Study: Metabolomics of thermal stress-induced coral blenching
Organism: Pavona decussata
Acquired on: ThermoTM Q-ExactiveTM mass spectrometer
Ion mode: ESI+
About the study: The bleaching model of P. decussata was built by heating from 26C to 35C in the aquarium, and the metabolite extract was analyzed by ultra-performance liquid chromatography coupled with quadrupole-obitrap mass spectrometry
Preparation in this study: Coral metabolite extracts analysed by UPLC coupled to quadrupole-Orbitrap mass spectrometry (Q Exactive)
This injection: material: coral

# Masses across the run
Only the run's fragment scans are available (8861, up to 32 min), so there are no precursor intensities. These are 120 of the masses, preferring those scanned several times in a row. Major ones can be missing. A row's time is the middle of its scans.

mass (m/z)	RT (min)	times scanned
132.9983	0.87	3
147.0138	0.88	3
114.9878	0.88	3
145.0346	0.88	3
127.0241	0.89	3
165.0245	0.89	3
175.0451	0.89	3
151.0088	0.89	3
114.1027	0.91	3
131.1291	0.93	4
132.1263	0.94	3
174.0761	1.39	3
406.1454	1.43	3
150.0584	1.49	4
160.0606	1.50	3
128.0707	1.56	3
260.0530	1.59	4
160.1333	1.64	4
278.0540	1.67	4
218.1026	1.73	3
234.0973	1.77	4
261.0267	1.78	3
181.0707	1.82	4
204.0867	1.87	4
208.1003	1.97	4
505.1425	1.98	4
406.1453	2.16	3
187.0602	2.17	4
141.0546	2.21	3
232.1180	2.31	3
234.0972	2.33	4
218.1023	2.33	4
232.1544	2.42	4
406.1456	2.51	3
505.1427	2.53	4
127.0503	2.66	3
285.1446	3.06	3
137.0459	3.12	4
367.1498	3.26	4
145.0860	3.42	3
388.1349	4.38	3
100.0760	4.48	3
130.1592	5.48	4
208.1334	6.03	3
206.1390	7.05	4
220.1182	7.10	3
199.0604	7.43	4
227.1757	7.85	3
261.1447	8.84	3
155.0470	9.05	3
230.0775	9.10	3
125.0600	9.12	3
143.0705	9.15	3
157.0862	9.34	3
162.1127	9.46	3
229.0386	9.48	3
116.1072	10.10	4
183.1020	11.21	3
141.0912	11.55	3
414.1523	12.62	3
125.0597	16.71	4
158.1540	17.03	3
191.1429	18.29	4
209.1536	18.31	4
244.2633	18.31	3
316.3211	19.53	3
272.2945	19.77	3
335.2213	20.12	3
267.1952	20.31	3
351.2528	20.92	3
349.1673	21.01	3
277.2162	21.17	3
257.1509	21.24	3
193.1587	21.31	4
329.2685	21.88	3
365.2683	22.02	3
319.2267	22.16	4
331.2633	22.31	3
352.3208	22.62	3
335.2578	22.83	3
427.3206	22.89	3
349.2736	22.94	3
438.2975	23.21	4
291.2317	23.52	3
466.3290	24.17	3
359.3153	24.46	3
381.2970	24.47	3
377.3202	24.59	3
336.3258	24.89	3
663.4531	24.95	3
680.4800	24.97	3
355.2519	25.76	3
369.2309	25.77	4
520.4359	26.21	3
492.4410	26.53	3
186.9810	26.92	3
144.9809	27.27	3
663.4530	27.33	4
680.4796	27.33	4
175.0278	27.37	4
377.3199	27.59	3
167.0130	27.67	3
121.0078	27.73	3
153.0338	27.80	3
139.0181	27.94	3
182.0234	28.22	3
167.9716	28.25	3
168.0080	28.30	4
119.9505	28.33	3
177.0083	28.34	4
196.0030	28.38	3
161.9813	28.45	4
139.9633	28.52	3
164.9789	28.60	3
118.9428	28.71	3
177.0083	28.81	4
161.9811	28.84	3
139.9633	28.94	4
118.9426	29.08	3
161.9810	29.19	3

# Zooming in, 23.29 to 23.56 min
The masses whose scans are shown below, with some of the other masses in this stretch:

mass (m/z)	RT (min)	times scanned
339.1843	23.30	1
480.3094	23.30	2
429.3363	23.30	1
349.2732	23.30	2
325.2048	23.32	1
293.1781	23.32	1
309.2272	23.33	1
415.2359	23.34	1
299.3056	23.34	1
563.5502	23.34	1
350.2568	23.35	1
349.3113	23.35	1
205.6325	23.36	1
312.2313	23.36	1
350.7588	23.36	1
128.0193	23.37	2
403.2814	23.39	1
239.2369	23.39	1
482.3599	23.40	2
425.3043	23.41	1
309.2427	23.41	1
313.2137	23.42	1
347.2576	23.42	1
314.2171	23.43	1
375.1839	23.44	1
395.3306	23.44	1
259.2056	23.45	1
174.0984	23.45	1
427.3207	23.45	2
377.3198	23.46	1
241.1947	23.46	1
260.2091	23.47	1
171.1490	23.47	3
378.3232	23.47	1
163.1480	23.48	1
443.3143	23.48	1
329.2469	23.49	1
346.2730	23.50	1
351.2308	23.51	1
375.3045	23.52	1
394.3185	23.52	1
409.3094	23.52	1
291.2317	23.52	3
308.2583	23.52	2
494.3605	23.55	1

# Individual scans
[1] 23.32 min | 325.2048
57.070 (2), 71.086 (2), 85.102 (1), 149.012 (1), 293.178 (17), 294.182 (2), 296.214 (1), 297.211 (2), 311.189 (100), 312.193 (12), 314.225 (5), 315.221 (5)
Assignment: Losses from the precursor: CH4O to 293.178. Tentative formulas, best first: C15H33O5S+, score 0.50.

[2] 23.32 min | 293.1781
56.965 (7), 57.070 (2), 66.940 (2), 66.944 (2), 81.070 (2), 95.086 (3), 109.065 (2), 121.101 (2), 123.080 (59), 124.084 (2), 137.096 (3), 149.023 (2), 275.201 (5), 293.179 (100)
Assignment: Tentative formulas, best first: C14H29O4S+, score 0.54. Top candidate: [M+H]+ of C14H28O4S. Assuming C14H29O4S+: assigned ions: 123.080 C8H11O+, 95.086 C7H11+.

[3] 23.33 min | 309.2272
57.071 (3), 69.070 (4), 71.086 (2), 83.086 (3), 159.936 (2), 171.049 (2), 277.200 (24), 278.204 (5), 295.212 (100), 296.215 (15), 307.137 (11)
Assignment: Tentative formulas, best first: C15H33O6+, score 0.62. Top candidate: [M+H]+ of C15H32O6.

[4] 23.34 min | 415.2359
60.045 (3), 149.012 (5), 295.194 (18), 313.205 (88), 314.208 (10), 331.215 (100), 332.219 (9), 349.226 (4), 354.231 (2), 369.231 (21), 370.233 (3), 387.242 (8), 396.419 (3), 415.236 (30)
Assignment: Losses from the precursor: CH2O2 to 369.231. Tentative formulas, best first: C20H36N2O5P+, score 0.14.

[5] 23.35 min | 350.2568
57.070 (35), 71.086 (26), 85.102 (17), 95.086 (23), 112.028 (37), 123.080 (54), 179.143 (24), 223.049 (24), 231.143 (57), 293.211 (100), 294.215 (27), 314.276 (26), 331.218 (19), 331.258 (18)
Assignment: Small ions: 123.080 C8H11O+, 95.086 C7H11+, 85.102 C6H13+, 71.086 C5H11+, 57.070 C4H9+.

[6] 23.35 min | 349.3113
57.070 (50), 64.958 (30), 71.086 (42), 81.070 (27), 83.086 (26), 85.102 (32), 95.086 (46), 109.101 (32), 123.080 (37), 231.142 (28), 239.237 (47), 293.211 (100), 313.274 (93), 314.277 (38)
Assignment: Best ion formula, uncertain: C23H41O2+. The call may need more than this one scan.

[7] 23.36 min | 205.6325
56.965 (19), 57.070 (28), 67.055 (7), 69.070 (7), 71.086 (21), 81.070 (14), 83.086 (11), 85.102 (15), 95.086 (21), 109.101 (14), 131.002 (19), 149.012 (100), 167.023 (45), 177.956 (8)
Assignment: Not annotated.

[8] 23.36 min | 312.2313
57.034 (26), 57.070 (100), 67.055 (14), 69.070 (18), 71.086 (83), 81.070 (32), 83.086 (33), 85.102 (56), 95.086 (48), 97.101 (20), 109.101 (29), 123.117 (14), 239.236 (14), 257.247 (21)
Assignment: Small ions: 95.086 C7H11+, 85.102 C6H13+, 83.086 C6H11+, 71.086 C5H11+, 57.070 C4H9+. Tentative formulas, best first: C21H30NO+, score 0.31.

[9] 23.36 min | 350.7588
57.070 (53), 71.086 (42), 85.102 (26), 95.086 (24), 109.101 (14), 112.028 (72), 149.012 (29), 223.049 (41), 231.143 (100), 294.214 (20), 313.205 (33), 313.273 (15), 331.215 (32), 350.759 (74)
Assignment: Small ions: 109.101 C8H13+, 95.086 C7H11+, 85.102 C6H13+, 71.086 C5H11+, 57.070 C4H9+.

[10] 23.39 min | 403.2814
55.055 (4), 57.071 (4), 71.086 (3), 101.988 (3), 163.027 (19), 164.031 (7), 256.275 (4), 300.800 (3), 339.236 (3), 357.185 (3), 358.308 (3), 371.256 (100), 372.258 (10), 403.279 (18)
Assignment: Losses from the precursor: CH4O to 371.256. Tentatively the lipid MG 20:3 (C23H40O4, [M+Na]+). Another ion of the same compound would help confirm this.

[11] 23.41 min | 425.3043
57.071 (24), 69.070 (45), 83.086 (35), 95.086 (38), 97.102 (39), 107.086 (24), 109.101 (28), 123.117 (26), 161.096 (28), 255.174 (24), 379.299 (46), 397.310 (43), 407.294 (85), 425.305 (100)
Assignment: Fragment formulas: 407.294 C28H39O2+, 397.310 C27H41O2+, 379.299 C27H39O+, 97.102 C7H13+, 95.086 C7H11+, 69.070 C5H9+. The ion is best explained as C28H41O3+.

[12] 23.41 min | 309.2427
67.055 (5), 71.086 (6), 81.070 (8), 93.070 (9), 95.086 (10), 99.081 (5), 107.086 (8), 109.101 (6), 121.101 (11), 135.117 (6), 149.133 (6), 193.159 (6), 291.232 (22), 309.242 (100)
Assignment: Assigned ions: 291.232 C19H31O2+, 121.101 C9H13+. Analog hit: FA 18:3;O | [M+H]+ | delta +14.0157 | +CH2. That gives C19H32O3 ([M+H]+). Most simply one more CH2 (methylated form or homolog), position undetermined. The scaffold is a hypothesis.

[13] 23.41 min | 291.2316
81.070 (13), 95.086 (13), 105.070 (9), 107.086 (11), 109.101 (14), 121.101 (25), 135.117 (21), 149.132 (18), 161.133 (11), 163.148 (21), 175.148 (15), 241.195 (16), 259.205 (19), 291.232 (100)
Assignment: Peaks explained: 135.117 C10H15+, 121.101 C9H13+. Composition C19H31O2+; not identified further.

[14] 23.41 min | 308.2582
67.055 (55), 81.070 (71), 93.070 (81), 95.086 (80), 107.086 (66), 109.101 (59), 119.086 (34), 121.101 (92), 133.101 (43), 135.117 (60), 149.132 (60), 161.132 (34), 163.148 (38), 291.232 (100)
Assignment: Peaks explained: 291.232 C19H31O2+, 121.101 C9H13+, 95.086 C7H11+, 93.070 C7H9+. Composition C19H34NO2+; not identified further.

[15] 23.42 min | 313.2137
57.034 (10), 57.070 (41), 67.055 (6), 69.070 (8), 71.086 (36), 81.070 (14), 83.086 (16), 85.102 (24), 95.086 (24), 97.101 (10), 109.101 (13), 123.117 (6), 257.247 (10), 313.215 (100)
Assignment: Composition C19H30NaO2+; not identified further. Another ion of the same compound would help confirm this.

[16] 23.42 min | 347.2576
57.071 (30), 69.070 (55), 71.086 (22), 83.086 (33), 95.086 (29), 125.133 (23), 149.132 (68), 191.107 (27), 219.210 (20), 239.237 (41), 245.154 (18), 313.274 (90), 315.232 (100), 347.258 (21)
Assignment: Losses from the precursor: CH4O to 315.232. Fragments: 315.232 C21H31O2+, 239.237 C16H31O+, 149.132 C11H17+, 83.086 C6H11+, 69.070 C5H9+, 57.071 C4H9+. Tentatively Volemolide, COC12CCC3(C)C(CCC3C(C)C=CC(C)C(C)C)C1=CC(=O)O2 or a related isomer (C22H34O3, [M+H]+).
Ranked candidates for C22H34O3 [M+H]+:
0.43 Volemolide, COC12CCC3(C)C(CCC3C(C)C=CC(C)C(C)C)C1=CC(=O)O2
0.06 COC(=O)C1=CC(=O)CCC2(C)C1CCC2C(C)C=CC(C)C(C)C
0.04 Demethylincisterol A5, CC(=CC(C)C1CCC2C3=CC(=O)OC3(O)CCC21C)C(C)C(C)C
0.47 something else

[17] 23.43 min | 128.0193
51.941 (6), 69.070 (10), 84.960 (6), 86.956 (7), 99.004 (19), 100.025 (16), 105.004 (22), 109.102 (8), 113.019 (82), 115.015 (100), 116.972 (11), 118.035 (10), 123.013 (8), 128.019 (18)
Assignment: Losses from the precursor: CO to 100.025.

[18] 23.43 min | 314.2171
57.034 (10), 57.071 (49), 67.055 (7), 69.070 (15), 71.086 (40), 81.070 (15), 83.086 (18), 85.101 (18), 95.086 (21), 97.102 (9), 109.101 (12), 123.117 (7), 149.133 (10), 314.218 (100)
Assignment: Small ions: 95.086 C7H11+, 85.101 C6H13+, 83.086 C6H11+, 71.086 C5H11+, 57.071 C4H9+.

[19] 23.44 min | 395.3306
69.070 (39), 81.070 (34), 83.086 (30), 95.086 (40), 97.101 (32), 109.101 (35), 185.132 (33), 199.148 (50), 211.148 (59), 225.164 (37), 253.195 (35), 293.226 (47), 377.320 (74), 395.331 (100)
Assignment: Composition C28H43O+; not identified further. Class: Steroids and steroid derivatives.

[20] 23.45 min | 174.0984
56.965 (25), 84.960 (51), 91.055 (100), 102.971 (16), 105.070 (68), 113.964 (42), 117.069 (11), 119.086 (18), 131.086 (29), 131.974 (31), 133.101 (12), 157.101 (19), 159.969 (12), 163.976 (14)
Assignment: Unassigned.

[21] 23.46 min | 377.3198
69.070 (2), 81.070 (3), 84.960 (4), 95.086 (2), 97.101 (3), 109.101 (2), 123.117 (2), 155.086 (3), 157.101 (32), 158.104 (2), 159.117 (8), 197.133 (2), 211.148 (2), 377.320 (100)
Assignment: Assigned ions: 159.117 C12H15+, 157.101 C12H13+, 155.086 C12H11+, 97.101 C7H13+, 95.086 C7H11+, 81.070 C6H9+. Composition C28H41+; not identified further. Class: Steroids and steroid derivatives.

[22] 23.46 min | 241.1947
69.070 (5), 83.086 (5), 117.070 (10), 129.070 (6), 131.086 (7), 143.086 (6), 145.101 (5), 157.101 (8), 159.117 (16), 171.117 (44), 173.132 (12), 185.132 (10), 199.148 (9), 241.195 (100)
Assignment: Assigned ions: 173.132 C13H17+, 171.117 C13H15+, 159.117 C12H15+. Composition C18H25+; not identified further.

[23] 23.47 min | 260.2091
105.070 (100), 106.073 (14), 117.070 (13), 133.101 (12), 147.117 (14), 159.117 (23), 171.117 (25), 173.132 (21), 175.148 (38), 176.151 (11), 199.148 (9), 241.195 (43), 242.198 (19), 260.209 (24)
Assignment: Best ion formula, uncertain: C18H27O+. Class: Fatty Acyls. What was isolated is the M+1 isotope of that ion.

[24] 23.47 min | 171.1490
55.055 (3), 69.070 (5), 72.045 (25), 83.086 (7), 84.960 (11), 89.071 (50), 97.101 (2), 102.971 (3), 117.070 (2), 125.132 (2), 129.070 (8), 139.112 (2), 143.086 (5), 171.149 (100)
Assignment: Tentatively 3-Cyclohexyl-1,1-dimethylurea, CN(C)C(=O)NC1CCCCC1 (C9H18N2O, [M+H]+).
Ranked candidates for C9H18N2O [M+H]+:
0.61 3-Cyclohexyl-1,1-dimethylurea, CN(C)C(=O)NC1CCCCC1
0.39 something else

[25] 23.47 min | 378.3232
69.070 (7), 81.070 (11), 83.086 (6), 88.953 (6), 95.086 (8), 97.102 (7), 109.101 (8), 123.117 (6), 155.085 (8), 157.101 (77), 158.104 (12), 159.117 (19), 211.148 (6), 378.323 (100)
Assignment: Small ions: 159.117 C12H15+, 157.101 C12H13+, 155.085 C12H11+, 109.101 C8H13+, 81.070 C6H9+.

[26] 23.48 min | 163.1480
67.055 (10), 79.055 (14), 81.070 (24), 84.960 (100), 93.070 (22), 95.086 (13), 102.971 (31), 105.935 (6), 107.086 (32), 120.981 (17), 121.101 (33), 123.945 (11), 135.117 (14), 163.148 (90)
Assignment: Losses from the precursor: C2H4 to 135.117, C3H6 to 121.101, C4H8 to 107.086, C5H8 to 95.086. Fragments: 121.101 C9H13+, 107.086 C8H11+, 81.070 C6H9+. Composition C12H19+; not identified further.

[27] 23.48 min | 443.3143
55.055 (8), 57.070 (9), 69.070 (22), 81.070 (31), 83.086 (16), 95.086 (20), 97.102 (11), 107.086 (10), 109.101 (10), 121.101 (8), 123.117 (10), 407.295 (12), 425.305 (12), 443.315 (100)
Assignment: Fragment formulas: 81.070 C6H9+, 69.070 C5H9+. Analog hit: Ergosterol peroxide | CC(C)C(C)C=CC(C)C1CCC2C1(C)CCC1C23C=CC2(CC(O)CCC12C)OO3 | [M+H]+ | delta +13.9793 | +O -H2. So [M+H]+ of C28H42O4. Most simply CH2 oxidized to a carbonyl, position undetermined. The link is tentative.

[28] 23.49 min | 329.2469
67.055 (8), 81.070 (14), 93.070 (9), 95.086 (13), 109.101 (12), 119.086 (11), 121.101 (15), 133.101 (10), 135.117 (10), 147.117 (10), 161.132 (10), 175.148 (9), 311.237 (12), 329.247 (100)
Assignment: Assigned product ions: 121.101 C9H13+, 95.086 C7H11+, 81.070 C6H9+. Composition C22H33O2+; not identified further. Class: Fatty Acyls.

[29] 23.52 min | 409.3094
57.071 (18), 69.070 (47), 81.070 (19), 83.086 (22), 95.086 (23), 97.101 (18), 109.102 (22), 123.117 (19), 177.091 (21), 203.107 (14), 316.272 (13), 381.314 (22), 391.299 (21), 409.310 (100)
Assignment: Best ion formula, uncertain: C28H41O2+.

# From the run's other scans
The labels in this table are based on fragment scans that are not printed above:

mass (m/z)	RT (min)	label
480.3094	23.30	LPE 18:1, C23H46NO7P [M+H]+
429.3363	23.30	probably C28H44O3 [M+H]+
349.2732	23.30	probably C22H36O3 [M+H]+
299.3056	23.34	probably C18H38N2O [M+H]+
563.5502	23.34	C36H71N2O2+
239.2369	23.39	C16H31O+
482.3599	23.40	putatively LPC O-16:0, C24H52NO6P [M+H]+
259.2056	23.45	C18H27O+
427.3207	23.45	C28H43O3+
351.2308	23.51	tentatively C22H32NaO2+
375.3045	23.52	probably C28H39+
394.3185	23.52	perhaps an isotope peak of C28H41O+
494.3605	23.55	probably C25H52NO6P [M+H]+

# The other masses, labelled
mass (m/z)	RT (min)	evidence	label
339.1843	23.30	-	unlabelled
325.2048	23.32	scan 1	unlabelled
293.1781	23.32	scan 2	unlabelled
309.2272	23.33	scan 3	unlabelled
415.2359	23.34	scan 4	unlabelled
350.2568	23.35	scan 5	unlabelled
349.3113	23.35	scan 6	tentatively C23H41O2+
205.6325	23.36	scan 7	unlabelled
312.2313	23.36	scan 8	unlabelled
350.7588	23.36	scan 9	unlabelled
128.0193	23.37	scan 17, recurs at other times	unlabelled (perhaps background, or a peak's tail)
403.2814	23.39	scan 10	tentatively MG 20:3, C23H40O4 [M+Na]+
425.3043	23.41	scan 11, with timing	probably [M+H-H2O]+ of the molecule that gives 443.3143 (C28H42O4)
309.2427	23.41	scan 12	probably C19H32O3 [M+H]+
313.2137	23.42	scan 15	probably C19H30NaO2+
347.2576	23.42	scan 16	tentatively Volemolide or an isomer, C22H34O3 [M+H]+
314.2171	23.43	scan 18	unlabelled
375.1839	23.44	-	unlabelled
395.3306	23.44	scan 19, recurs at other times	C28H43O+ (perhaps background, or a peak's tail)
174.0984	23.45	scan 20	unlabelled
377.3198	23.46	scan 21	C28H41+
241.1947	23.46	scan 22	C18H25+
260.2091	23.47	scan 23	perhaps an isotope peak of C18H27O+
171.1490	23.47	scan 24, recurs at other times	tentatively 3-Cyclohexyl-1,1-dimethylurea, C9H18N2O [M+H]+ (perhaps background, or a peak's tail)
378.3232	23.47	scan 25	unlabelled
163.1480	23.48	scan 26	C12H19+
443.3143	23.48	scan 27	probably C28H42O4 [M+H]+
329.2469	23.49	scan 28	C22H33O2+
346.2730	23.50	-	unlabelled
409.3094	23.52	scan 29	tentatively C28H41O2+
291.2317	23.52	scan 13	C19H31O2+
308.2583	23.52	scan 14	C19H34NO2+

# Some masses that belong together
- At 23.48 min, 2 masses probably come from one molecule, C28H42O4: 443.3143 [M+H]+ and 425.3043 [M+H-H2O]+.